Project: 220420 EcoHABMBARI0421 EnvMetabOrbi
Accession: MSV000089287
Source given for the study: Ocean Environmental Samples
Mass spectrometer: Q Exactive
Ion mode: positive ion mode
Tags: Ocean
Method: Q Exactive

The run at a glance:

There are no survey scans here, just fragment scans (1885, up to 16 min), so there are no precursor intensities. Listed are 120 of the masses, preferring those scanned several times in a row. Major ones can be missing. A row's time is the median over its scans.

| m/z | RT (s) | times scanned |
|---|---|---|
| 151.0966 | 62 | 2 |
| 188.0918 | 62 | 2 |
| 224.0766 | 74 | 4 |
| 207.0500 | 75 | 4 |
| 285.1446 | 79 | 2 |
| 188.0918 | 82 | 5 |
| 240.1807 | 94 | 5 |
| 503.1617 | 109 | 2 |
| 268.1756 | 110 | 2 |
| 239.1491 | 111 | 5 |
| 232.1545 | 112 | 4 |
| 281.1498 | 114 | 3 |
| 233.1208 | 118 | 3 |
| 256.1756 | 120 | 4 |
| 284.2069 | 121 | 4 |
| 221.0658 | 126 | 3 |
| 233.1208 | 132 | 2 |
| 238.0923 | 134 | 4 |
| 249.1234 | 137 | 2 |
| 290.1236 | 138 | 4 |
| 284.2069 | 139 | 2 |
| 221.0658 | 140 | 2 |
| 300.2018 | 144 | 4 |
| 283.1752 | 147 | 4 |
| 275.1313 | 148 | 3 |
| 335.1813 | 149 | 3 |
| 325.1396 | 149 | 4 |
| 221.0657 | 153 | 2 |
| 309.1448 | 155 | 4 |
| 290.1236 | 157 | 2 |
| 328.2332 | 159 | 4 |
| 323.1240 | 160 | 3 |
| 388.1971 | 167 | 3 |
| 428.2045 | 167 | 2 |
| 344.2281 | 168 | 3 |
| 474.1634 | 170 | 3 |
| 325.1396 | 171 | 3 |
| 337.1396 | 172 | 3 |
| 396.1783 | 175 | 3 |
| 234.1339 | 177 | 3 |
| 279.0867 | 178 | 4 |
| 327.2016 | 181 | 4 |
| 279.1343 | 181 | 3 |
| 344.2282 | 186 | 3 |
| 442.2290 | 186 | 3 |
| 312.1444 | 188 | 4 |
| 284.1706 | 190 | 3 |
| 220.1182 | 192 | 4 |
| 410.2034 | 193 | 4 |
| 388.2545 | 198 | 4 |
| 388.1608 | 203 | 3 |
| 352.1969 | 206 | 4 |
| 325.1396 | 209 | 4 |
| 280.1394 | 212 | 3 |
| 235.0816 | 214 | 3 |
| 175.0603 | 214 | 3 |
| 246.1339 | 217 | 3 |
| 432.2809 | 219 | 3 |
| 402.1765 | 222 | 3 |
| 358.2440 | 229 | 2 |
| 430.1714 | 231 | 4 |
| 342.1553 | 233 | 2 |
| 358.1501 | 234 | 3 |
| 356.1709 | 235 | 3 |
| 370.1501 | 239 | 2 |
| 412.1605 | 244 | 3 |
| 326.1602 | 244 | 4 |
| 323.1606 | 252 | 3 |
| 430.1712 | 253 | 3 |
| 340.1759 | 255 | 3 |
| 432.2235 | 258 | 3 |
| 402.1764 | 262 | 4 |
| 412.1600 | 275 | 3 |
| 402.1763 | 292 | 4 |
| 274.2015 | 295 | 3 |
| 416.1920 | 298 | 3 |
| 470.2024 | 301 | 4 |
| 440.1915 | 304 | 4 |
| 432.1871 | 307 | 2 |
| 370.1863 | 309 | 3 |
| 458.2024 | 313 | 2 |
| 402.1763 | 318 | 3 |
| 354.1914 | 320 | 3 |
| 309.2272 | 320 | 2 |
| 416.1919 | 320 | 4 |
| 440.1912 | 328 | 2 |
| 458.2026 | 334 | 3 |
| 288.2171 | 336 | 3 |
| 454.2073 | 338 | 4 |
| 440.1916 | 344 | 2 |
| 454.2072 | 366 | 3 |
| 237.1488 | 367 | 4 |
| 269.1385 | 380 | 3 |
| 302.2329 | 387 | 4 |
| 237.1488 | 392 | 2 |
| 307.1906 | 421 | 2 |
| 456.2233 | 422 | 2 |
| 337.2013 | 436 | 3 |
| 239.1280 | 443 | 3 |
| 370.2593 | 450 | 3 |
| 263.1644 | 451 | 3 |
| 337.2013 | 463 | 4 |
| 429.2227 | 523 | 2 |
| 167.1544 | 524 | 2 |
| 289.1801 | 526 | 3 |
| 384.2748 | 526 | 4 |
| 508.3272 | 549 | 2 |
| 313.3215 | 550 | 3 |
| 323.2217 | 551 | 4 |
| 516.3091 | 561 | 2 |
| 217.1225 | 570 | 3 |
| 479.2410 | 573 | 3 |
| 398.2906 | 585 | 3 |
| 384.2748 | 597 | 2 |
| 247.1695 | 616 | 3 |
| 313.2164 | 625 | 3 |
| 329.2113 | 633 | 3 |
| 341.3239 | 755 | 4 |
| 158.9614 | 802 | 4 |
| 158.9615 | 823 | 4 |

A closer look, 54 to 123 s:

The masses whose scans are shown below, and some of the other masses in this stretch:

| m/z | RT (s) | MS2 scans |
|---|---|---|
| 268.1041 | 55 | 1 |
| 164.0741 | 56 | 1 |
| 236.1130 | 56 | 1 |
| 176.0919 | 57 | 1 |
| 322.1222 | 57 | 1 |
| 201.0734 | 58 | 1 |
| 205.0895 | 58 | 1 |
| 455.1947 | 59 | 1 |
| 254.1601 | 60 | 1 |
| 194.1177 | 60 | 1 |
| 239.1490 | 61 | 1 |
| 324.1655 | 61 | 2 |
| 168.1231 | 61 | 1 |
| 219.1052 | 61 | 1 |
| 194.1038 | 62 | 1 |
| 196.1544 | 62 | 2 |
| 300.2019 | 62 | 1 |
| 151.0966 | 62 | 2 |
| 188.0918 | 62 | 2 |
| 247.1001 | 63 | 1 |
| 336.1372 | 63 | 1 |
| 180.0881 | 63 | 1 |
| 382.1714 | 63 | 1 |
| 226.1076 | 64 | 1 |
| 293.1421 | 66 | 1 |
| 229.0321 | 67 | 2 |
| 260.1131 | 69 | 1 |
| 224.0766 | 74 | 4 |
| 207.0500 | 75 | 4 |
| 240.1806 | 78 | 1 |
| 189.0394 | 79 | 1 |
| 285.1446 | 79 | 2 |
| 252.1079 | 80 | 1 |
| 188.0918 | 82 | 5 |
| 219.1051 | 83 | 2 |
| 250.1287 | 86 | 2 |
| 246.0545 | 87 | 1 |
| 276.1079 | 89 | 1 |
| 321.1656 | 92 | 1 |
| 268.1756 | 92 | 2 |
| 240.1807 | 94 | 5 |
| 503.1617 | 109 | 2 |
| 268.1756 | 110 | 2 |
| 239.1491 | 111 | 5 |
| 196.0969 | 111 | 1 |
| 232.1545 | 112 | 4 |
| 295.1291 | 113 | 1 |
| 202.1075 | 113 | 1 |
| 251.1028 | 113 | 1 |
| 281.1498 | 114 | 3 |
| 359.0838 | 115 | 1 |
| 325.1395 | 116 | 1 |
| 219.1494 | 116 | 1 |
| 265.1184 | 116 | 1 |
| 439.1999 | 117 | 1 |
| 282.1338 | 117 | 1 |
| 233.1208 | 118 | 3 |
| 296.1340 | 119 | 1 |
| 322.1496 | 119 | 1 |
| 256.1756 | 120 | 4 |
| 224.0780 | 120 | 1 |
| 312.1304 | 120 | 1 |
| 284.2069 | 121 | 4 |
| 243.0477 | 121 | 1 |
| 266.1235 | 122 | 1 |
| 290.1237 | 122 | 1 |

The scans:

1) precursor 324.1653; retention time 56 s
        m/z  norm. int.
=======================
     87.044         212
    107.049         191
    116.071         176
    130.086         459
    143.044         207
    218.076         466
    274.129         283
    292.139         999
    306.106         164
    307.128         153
Likely formula C13H25NO8 ([M+H]+, ion C13H26NO8+). Confidence 0.87.
Annotated peaks: m/z 87.044 C4H7O2+; m/z 107.049 C7H7O+; m/z 116.071 C5H10NO2+; m/z 130.086 C6H12NO2+; m/z 274.129 C12H20NO6+; m/z 292.139 C12H22NO7+ (CH4O lost)

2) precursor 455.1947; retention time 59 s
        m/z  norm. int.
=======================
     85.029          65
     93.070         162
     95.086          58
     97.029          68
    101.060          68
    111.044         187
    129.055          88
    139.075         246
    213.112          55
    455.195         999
Low-mass fragments fit 139.075 C8H11O2+, 129.055 C6H9O3+, 111.044 C6H7O2+, 101.060 C5H9O2+, 97.029 C5H5O2+, 95.086 C7H11+, 93.070 C7H9+, 85.029 C4H5O2+. Tentative formulas, best first: C19H35O10S+ 0.21. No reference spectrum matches.

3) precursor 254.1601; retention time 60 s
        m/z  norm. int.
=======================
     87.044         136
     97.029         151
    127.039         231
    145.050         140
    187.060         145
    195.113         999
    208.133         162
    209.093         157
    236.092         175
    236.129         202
Tentative composition C10H24NO6+. This spectrum alone may not be enough to confirm it.

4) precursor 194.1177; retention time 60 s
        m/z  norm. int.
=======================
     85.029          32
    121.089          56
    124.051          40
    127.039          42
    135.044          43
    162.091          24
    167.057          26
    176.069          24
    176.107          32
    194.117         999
Mass differences fit H2O to 176.107, CH4O to 162.091, C3H9N to 135.044. Low-mass fragments fit 124.051 C5H6N3O+, 85.029 C4H5O2+. No confident formula. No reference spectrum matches.

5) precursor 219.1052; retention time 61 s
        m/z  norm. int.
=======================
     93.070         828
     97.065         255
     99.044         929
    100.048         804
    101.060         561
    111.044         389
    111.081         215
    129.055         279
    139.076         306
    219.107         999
Low-mass fragments fit 129.055 C6H9O3+, 111.081 C7H11O+, 101.060 C5H9O2+, 99.044 C5H7O2+, 97.065 C6H9O+. No confident formula. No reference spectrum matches.

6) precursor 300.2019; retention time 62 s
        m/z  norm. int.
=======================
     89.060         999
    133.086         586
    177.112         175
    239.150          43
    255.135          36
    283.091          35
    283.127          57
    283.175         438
[M+NH4]+ of C12H26O7: Hexaethylene glycol, OCCOCCOCCOCCOCCOCCO. Confidence 0.93.
Annotated peaks: m/z 89.060 C4H9O2+ from *CCOCCO; m/z 133.086 C6H13O3+ from *CCOCCOCCO; m/z 239.150 C10H23O6+ from *OCCOCCOCCOCCOCCO; m/z 283.175 C12H27O7+ (NH3 lost)
Possible structures for C12H26O7 [M+NH4]+ (probability): Hexaethylene glycol, OCCOCCOCCOCCOCCOCCO: 93%; other: 7%

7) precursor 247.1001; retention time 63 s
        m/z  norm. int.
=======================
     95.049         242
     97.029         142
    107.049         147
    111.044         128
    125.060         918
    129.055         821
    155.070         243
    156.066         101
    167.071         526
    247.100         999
Tentative formulas, best first: C11H19O4S+ 0.75. Top candidate: [M+H]+ of C11H18O4S. Under C11H19O4S+: fragments: 167.071 C9H11O3+, 155.070 C8H11O3+, 129.055 C6H9O3+, 125.060 C7H9O2+, 111.044 C6H7O2+, 107.049 C7H7O+, 97.029 C5H5O2+, 95.049 C6H7O+. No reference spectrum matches.

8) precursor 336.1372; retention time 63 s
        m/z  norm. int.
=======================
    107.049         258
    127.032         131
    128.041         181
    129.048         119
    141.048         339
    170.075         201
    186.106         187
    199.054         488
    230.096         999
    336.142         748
Low-mass fragments fit 107.049 C7H7O+. Tentative formulas, best first: C16H22N3O3S+ 0.09. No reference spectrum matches.

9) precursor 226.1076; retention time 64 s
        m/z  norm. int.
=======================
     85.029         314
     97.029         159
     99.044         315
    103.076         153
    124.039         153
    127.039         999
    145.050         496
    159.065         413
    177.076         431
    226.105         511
Low-mass fragments fit 159.065 C7H11O4+, 145.050 C6H9O4+, 127.039 C6H7O3+, 124.039 C6H6NO2+, 103.076 C5H11O2+, 99.044 C5H7O2+, 97.029 C5H5O2+, 85.029 C4H5O2+. No confident formula. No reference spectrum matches.

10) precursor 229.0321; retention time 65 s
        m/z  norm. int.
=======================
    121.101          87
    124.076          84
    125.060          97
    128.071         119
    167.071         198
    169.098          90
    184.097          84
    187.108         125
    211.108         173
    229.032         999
No confident formula. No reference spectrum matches.

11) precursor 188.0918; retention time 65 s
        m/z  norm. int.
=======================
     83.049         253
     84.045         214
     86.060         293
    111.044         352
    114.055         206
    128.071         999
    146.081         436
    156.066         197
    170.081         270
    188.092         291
Composition C8H14NO4+; not identified further. Confidence 1.00.
Annotated peaks: m/z 83.049 C5H7O+; m/z 84.045 C4H6NO+; m/z 86.060 C4H8NO+; m/z 111.044 C6H7O2+ (C2H7NO2 lost); m/z 114.055 C5H8NO2+ (C3H6O2 lost); m/z 128.071 C6H10NO2+ (C2H4O2 lost); m/z 146.081 C6H12NO3+ (C2H2O lost); m/z 156.066 C7H10NO3+ (CH4O lost); m/z 170.081 C8H12NO3+ (H2O lost); m/z 188.092 C8H14NO4+ (precursor)

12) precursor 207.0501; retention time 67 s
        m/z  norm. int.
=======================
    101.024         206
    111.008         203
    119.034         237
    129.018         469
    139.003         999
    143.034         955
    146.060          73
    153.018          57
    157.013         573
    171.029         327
Composition C7H11O7+; not identified further. Confidence 1.00. Likely class: Carboxylic acids and derivatives.
Annotated peaks: m/z 101.024 C4H5O3+; m/z 111.008 C5H3O3+; m/z 119.034 C4H7O4+ (C3H4O3 lost); m/z 129.018 C5H5O4+ (C2H6O3 lost); m/z 143.034 C6H7O4+ (CH2O2 + H2O lost); m/z 153.018 C7H5O4+ (3 H2O lost); m/z 157.013 C6H5O5+; m/z 171.029 C7H7O5+ (2 H2O lost)

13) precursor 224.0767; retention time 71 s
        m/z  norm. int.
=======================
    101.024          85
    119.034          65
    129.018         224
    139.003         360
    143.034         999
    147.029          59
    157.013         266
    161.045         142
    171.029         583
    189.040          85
Likely formula C7H10O7 ([M+NH4]+, ion C7H14NO7+). Confidence 0.98.
Annotated peaks: m/z 101.024 C4H5O3+; m/z 119.034 C4H7O4+; m/z 129.018 C5H5O4+; m/z 143.034 C6H7O4+; m/z 147.029 C5H7O5+ (C2H7NO2 lost); m/z 157.013 C6H5O5+; m/z 161.045 C6H9O5+ (CH5NO2 lost); m/z 171.029 C7H7O5+ (2 H2O + NH3 lost); m/z 189.040 C7H9O6+ (H2O + NH3 lost)
Possible structures for C7H10O7 [M+NH4]+ (probability): 3-Hydroxy-3-(methoxycarbonyl)pentanedioic acid, COC(=O)C(O)(CC(=O)O)CC(=O)O: 12%; 2-hydroxy-2-(2-methoxy-2-oxoethyl)butanedioic acid, COC(=O)CC(O)(CC(=O)O)C(=O)O: 8%; other: 80%

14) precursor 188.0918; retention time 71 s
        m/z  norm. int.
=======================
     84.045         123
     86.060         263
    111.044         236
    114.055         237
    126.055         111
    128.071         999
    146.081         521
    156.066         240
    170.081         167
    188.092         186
Composition C8H14NO4+; not identified further. Confidence 1.00.
Annotated peaks: m/z 84.045 C4H6NO+; m/z 86.060 C4H8NO+; m/z 111.044 C6H7O2+ (C2H7NO2 lost); m/z 114.055 C5H8NO2+ (C3H6O2 lost); m/z 126.055 C6H8NO2+ (C2H6O2 lost); m/z 128.071 C6H10NO2+ (C2H4O2 lost); m/z 146.081 C6H12NO3+ (C2H2O lost); m/z 156.066 C7H10NO3+ (CH4O lost); m/z 170.081 C8H12NO3+ (H2O lost); m/z 188.092 C8H14NO4+ (precursor)

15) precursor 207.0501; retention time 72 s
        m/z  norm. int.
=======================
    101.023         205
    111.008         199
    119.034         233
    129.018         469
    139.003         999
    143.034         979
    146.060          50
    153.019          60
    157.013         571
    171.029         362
Elutes with scan 13, and the two masses fit one molecule, C7H10O7, as [M+NH4]+ there and [M+H]+ here. So this ion is probably C7H11O7+.
Annotated peaks: m/z 101.023 C4H5O3+; m/z 111.008 C5H3O3+; m/z 119.034 C4H7O4+ (C3H4O3 lost); m/z 129.018 C5H5O4+ (C2H6O3 lost); m/z 143.034 C6H7O4+ (CH2O2 + H2O lost); m/z 153.019 C7H5O4+ (3 H2O lost); m/z 157.013 C6H5O5+; m/z 171.029 C7H7O5+ (2 H2O lost)

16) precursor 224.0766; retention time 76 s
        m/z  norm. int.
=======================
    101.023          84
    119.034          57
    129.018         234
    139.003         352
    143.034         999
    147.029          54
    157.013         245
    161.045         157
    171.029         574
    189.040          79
Likely formula C7H10O7 ([M+NH4]+, ion C7H14NO7+). Confidence 0.98. Likely class: Carboxylic acids and derivatives.
Annotated peaks: m/z 101.023 C4H5O3+; m/z 119.034 C4H7O4+; m/z 129.018 C5H5O4+; m/z 143.034 C6H7O4+; m/z 147.029 C5H7O5+ (C2H7NO2 lost); m/z 157.013 C6H5O5+; m/z 161.045 C6H9O5+ (CH5NO2 lost); m/z 171.029 C7H7O5+ (2 H2O + NH3 lost); m/z 189.040 C7H9O6+ (H2O + NH3 lost)
Possible structures for C7H10O7 [M+NH4]+ (probability): 3-Hydroxy-3-(methoxycarbonyl)pentanedioic acid, COC(=O)C(O)(CC(=O)O)CC(=O)O: 12%; 2-hydroxy-2-(2-methoxy-2-oxoethyl)butanedioic acid, COC(=O)CC(O)(CC(=O)O)C(=O)O: 8%; other: 80%

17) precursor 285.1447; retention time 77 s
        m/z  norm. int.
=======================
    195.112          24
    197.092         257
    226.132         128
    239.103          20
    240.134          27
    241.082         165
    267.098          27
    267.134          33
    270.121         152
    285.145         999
Formula C13H20N2O5, ion [M+H]+. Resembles Palythene (CC=CNC1=C(OC)C(=NCC(=O)O)CC(O)(CO)C1) but not peak for peak; possibly an isomer. Could also be CCC=NC1=C(OC)C(=NCC(=O)O)CC(O)(CO)C1.
Annotated peaks: m/z 195.112 C10H15N2O2+ (C3H6O3 lost); m/z 197.092 C9H13N2O3+ (C4H8O2 lost); m/z 226.132 C11H18N2O3+•; m/z 239.103 C11H15N2O4+ (C2H6O lost); m/z 241.082 C10H13N2O5+ (C3H8 lost); m/z 267.134 C13H19N2O4+ (H2O lost); m/z 270.121 C12H18N2O5+•; m/z 285.145 C13H21N2O5+ (precursor)

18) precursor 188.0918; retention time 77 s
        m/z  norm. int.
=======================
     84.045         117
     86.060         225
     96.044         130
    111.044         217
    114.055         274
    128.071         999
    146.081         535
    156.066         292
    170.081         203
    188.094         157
Composition C8H14NO4+; not identified further. Confidence 1.00. Likely class: Organooxygen compounds.
Annotated peaks: m/z 84.045 C4H6NO+; m/z 86.060 C4H8NO+; m/z 96.044 C5H6NO+ (C3H8O3 lost); m/z 111.044 C6H7O2+ (C2H7NO2 lost); m/z 114.055 C5H8NO2+ (C3H6O2 lost); m/z 128.071 C6H10NO2+ (C2H4O2 lost); m/z 146.081 C6H12NO3+ (C2H2O lost); m/z 156.066 C7H10NO3+ (CH4O lost); m/z 170.081 C8H12NO3+ (H2O lost); m/z 188.094 C8H14NO4+ (precursor)

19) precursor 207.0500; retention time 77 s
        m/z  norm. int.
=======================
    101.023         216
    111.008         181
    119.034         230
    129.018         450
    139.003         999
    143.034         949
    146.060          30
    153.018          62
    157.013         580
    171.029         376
Comes out with scan 13, and the two masses fit one molecule, C7H10O7, as [M+NH4]+ there and [M+H]+ here. So this ion is probably C7H11O7+.
Annotated peaks: m/z 101.023 C4H5O3+; m/z 111.008 C5H3O3+; m/z 119.034 C4H7O4+ (C3H4O3 lost); m/z 129.018 C5H5O4+ (C2H6O3 lost); m/z 143.034 C6H7O4+ (CH2O2 + H2O lost); m/z 153.018 C7H5O4+ (3 H2O lost); m/z 157.013 C6H5O5+; m/z 171.029 C7H7O5+ (2 H2O lost)
Possible structures for C7H10O7 [M+H]+ (probability): 2-hydroxy-2-(2-methoxy-2-oxoethyl)butanedioic acid, COC(=O)CC(O)(CC(=O)O)C(=O)O: 34%; 3-Hydroxy-3-(methoxycarbonyl)pentanedioic acid, COC(=O)C(O)(CC(=O)O)CC(=O)O: 7%; other: 59%

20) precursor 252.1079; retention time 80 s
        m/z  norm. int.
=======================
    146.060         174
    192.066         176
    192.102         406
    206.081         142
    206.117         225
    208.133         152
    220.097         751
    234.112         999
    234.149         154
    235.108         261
Tentative composition C9H18NO7+. This spectrum alone may not be enough to confirm it.

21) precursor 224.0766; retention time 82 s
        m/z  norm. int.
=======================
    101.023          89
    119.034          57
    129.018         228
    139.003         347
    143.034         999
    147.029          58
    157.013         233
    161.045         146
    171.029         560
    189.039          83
Likely formula C7H10O7 ([M+NH4]+, ion C7H14NO7+). Confidence 0.98.
Annotated peaks: m/z 101.023 C4H5O3+; m/z 119.034 C4H7O4+; m/z 129.018 C5H5O4+; m/z 143.034 C6H7O4+; m/z 147.029 C5H7O5+ (C2H7NO2 lost); m/z 157.013 C6H5O5+; m/z 161.045 C6H9O5+ (CH5NO2 lost); m/z 171.029 C7H7O5+ (2 H2O + NH3 lost); m/z 189.039 C7H9O6+ (H2O + NH3 lost)
Possible structures for C7H10O7 [M+NH4]+ (probability): 3-Hydroxy-3-(methoxycarbonyl)pentanedioic acid, COC(=O)C(O)(CC(=O)O)CC(=O)O: 12%; 2-hydroxy-2-(2-methoxy-2-oxoethyl)butanedioic acid, COC(=O)CC(O)(CC(=O)O)C(=O)O: 8%; other: 80%

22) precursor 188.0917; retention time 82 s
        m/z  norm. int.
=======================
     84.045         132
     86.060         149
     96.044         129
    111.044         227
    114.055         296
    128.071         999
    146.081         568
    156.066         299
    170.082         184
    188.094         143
Composition C8H14NO4+; not identified further. Confidence 1.00.
Annotated peaks: m/z 84.045 C4H6NO+; m/z 86.060 C4H8NO+; m/z 96.044 C5H6NO+ (C3H8O3 lost); m/z 111.044 C6H7O2+ (C2H7NO2 lost); m/z 114.055 C5H8NO2+ (C3H6O2 lost); m/z 128.071 C6H10NO2+ (C2H4O2 lost); m/z 146.081 C6H12NO3+ (C2H2O lost); m/z 156.066 C7H10NO3+ (CH4O lost); m/z 170.082 C8H12NO3+ (H2O lost)

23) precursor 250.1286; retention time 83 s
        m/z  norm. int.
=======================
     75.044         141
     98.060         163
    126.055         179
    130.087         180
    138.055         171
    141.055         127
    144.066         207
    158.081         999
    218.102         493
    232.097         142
Likely formula C10H19NO6 ([M+H]+, ion C10H20NO6+). Confidence 0.86.
Annotated peaks: m/z 75.044 C3H7O2+; m/z 98.060 C5H8NO+; m/z 126.055 C6H8NO2+; m/z 130.087 C6H12NO2+; m/z 138.055 C7H8NO2+; m/z 141.055 C7H9O3+; m/z 144.066 C6H10NO3+; m/z 158.081 C7H12NO3+ (C3H8O3 lost); m/z 218.102 C9H16NO5+ (CH4O lost)
Possible structures for C10H19NO6 [M+H]+ (probability): COC1OC(CO)C(O)C(OC)C1NC(C)=O: 10%; COC1OC(CO)C(OC)C(O)C1NC(C)=O: 6%; other: 84%

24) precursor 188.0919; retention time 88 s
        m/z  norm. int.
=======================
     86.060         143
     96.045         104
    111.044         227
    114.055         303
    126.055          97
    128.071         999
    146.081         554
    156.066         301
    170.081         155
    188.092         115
Composition C8H14NO4+; not identified further. Confidence 1.00. Likely class: Organooxygen compounds.
Annotated peaks: m/z 86.060 C4H8NO+; m/z 96.045 C5H6NO+ (C3H8O3 lost); m/z 111.044 C6H7O2+ (C2H7NO2 lost); m/z 114.055 C5H8NO2+ (C3H6O2 lost); m/z 126.055 C6H8NO2+ (C2H6O2 lost); m/z 128.071 C6H10NO2+ (C2H4O2 lost); m/z 146.081 C6H12NO3+ (C2H2O lost); m/z 156.066 C7H10NO3+ (CH4O lost); m/z 170.081 C8H12NO3+ (H2O lost); m/z 188.092 C8H14NO4+ (precursor)

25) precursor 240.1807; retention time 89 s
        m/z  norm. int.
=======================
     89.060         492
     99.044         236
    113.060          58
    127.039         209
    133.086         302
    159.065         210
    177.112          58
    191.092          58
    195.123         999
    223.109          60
Likely formula C10H22O5 ([M+NH4]+, ion C10H26NO5+). Confidence 0.92.
Annotated peaks: m/z 89.060 C4H9O2+; m/z 99.044 C5H7O2+; m/z 113.060 C6H9O2+; m/z 177.112 C8H17O4+; m/z 195.123 C8H19O5+ (C2H7N lost)

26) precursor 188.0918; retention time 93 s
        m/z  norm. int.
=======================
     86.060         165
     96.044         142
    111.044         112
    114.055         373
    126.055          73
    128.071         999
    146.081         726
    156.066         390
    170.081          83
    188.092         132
Composition C8H14NO4+; not identified further. Confidence 1.00.
Annotated peaks: m/z 86.060 C4H8NO+; m/z 96.044 C5H6NO+ (C3H8O3 lost); m/z 111.044 C6H7O2+ (C2H7NO2 lost); m/z 114.055 C5H8NO2+ (C3H6O2 lost); m/z 126.055 C6H8NO2+ (C2H6O2 lost); m/z 128.071 C6H10NO2+ (C2H4O2 lost); m/z 146.081 C6H12NO3+ (C2H2O lost); m/z 156.066 C7H10NO3+ (CH4O lost); m/z 170.081 C8H12NO3+ (H2O lost); m/z 188.092 C8H14NO4+ (precursor)

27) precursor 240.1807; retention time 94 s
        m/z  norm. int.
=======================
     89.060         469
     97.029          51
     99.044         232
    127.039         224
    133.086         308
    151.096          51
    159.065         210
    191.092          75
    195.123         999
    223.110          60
Likely formula C10H22O5 ([M+NH4]+, ion C10H26NO5+). Confidence 0.91.
Annotated peaks: m/z 89.060 C4H9O2+; m/z 97.029 C5H5O2+; m/z 99.044 C5H7O2+; m/z 151.096 C6H15O4+ (C4H11NO lost); m/z 195.123 C8H19O5+ (C2H7N lost)

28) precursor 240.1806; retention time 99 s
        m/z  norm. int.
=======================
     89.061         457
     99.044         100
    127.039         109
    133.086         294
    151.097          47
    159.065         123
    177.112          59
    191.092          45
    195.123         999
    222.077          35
Likely formula C10H22O5 ([M+NH4]+, ion C10H26NO5+). Confidence 0.91.
Annotated peaks: m/z 99.044 C5H7O2+; m/z 151.097 C6H15O4+ (C4H11NO lost); m/z 177.112 C8H17O4+; m/z 195.123 C8H19O5+ (C2H7N lost)

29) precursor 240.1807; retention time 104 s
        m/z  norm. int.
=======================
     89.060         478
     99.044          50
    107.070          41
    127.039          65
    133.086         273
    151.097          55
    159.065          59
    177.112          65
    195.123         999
Likely formula C10H22O5 ([M+NH4]+, ion C10H26NO5+). Confidence 0.90.
Annotated peaks: m/z 89.060 C4H9O2+; m/z 99.044 C5H7O2+; m/z 107.070 C4H11O3+; m/z 151.097 C6H15O4+ (C4H11NO lost); m/z 177.112 C8H17O4+; m/z 195.123 C8H19O5+ (C2H7N lost)

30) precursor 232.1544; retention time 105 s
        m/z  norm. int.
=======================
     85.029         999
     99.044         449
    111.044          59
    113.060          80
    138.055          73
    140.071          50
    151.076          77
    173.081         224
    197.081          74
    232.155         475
acylcarnitine; CAR 4:0; C11H21NO4; [M+H]+. Branching and the place of the chain on the backbone are not determined.
Annotated peaks: m/z 85.029 C4H5O2+; m/z 99.044 C5H7O2+; m/z 111.044 C6H7O2+; m/z 113.060 C6H9O2+; m/z 151.076 C9H11O2+; m/z 173.081 C8H13O4+ (C3H9N lost); m/z 232.155 C11H22NO4+ (precursor)

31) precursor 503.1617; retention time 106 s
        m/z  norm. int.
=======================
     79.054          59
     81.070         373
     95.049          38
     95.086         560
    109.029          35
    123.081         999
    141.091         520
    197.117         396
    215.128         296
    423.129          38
Precursor ion composition C18H31O16+; no structure assigned.
Annotated peaks: m/z 79.054 C6H7+; m/z 81.070 C6H9+; m/z 95.086 C7H11+; m/z 123.081 C8H11O+; m/z 141.091 C8H13O2+; m/z 197.117 C11H17O3+; m/z 215.128 C11H19O4+

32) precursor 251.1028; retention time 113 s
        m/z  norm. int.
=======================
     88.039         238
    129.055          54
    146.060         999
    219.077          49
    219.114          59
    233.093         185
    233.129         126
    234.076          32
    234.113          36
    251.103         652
Composition C12H15N2O4+; not identified further. Confidence 1.00.
Annotated peaks: m/z 88.039 C3H6NO2+; m/z 129.055 C6H9O3+; m/z 146.060 C9H8NO+; m/z 219.077 C11H11N2O3+ (CH4O lost); m/z 233.093 C12H13N2O3+ (H2O lost); m/z 251.103 C12H15N2O4+ (precursor)

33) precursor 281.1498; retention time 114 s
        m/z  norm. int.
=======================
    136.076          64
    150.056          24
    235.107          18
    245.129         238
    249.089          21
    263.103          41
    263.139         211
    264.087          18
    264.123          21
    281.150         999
Composition C14H21N2O4+; not identified further. Confidence 0.95.
Annotated peaks: m/z 136.076 C8H10NO+; m/z 150.056 C8H8NO2+; m/z 235.107 C12H15N2O3+ (C2H6O lost); m/z 245.129 C14H17N2O2+ (2 H2O lost); m/z 263.139 C14H19N2O3+ (H2O lost); m/z 264.123 C14H18NO4+ (NH3 lost); m/z 281.150 C14H21N2O4+ (precursor)

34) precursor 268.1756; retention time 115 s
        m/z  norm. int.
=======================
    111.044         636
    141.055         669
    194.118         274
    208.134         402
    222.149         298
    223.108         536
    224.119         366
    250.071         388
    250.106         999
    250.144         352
Tentative composition C11H26NO6+. This spectrum alone may not be enough to confirm it.

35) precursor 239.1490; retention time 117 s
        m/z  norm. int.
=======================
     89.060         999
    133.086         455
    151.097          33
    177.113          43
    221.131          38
[M+H]+ of C10H22O6, probably pentaethylene glycol, OCCOCCOCCOCCOCCO. Confidence 0.84.
Annotated peaks: m/z 89.060 C4H9O2+ from *CCOCCO; m/z 133.086 C6H13O3+ from *CCOCCOCCO; m/z 177.113 C8H17O4+ from *CCOCCOCCOCCO
Possible structures for C10H22O6 [M+H]+ (probability): pentaethylene glycol, OCCOCCOCCOCCOCCO: 84%; other: 16%

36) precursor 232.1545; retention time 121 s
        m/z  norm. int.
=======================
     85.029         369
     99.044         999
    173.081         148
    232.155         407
Composition C11H22NO4+; not identified further. A better scan would help confirm this. Confidence 0.98.
Annotated peaks: m/z 85.029 C4H5O2+; m/z 99.044 C5H7O2+; m/z 173.081 C8H13O4+ (C3H9N lost); m/z 232.155 C11H22NO4+ (precursor)

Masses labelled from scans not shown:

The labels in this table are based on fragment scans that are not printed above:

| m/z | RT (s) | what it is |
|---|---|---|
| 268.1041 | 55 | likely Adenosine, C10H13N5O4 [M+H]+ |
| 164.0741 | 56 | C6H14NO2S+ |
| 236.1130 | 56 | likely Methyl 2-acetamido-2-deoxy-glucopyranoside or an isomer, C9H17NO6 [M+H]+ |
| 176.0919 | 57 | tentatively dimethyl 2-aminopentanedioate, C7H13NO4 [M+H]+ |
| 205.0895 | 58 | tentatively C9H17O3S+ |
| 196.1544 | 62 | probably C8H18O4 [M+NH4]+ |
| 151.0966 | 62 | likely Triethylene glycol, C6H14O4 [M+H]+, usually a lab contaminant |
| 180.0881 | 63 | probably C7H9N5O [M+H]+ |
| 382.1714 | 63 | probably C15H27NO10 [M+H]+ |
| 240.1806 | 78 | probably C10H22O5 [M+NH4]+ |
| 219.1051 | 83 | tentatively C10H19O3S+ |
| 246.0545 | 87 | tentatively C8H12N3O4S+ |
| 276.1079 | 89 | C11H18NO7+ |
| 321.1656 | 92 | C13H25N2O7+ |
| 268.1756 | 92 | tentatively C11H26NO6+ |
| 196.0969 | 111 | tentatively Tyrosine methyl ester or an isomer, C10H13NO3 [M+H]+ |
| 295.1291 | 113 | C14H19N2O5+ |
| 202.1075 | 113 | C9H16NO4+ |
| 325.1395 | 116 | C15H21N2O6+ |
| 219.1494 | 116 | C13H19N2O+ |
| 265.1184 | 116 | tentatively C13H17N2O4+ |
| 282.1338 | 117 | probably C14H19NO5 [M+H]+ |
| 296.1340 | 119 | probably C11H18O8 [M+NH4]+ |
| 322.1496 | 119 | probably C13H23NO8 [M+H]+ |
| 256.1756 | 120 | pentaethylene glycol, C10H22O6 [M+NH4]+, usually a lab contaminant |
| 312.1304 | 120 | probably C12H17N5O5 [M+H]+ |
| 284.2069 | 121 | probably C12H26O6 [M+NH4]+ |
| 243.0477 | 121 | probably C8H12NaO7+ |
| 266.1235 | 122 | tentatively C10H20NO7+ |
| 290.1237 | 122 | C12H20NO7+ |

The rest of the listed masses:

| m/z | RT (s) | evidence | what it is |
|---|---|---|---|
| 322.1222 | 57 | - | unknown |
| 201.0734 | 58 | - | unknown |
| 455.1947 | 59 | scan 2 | unknown |
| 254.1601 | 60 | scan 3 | tentatively C10H24NO6+ |
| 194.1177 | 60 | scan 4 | unknown |
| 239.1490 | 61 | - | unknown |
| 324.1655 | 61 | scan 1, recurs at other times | probably C13H25NO8 [M+H]+ (perhaps background, or a peak's tail) |
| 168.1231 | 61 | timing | probably [M+NH4]+ of the molecule that gives 151.0966 (likely Triethylene glycol), usually a lab contaminant |
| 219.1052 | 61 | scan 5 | unknown |
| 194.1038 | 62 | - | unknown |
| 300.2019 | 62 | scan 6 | Hexaethylene glycol, C12H26O7 [M+NH4]+, usually a lab contaminant |
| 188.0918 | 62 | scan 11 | C8H14NO4+ |
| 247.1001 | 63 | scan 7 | unknown |
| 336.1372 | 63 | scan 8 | unknown |
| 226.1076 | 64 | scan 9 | unknown |
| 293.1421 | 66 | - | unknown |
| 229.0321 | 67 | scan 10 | unknown |
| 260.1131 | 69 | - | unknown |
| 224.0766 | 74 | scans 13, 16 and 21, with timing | probably [M+NH4]+ of the molecule that gives 207.0500 (C7H10O7) |
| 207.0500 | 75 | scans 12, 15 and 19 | probably C7H10O7 [M+H]+ |
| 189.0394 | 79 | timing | probably [M+H-H2O]+ of the molecule that gives 207.0500 (C7H10O7) |
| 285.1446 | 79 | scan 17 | tentatively Palythene or an isomer, C13H20N2O5 [M+H]+ |
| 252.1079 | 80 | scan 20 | tentatively C9H18NO7+ |
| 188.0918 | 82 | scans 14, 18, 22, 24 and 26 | C8H14NO4+ |
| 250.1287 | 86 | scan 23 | probably C10H19NO6 [M+H]+ |
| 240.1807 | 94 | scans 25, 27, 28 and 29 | probably C10H22O5 [M+NH4]+ |
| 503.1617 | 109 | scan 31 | C18H31O16+ |
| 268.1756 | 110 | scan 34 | tentatively C11H26NO6+ |
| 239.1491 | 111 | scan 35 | likely pentaethylene glycol, C10H22O6 [M+H]+, usually a lab contaminant |
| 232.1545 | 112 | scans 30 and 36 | CAR 4:0, C11H21NO4 [M+H]+ |
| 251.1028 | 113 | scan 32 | C12H15N2O4+ |
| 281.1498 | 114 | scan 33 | C14H21N2O4+ |
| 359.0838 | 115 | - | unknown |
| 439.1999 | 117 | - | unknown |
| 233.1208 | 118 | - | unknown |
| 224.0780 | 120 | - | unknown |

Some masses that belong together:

- At 62 s, 2 masses probably come from one molecule, likely Triethylene glycol (C6H14O4), usually a lab contaminant: 151.0966 [M+H]+ and 168.1231 [M+NH4]+.
- At 75 s, 3 masses probably come from one molecule, C7H10O7: 207.0500 [M+H]+, 224.0766 [M+NH4]+ and 189.0394 [M+H-H2O]+.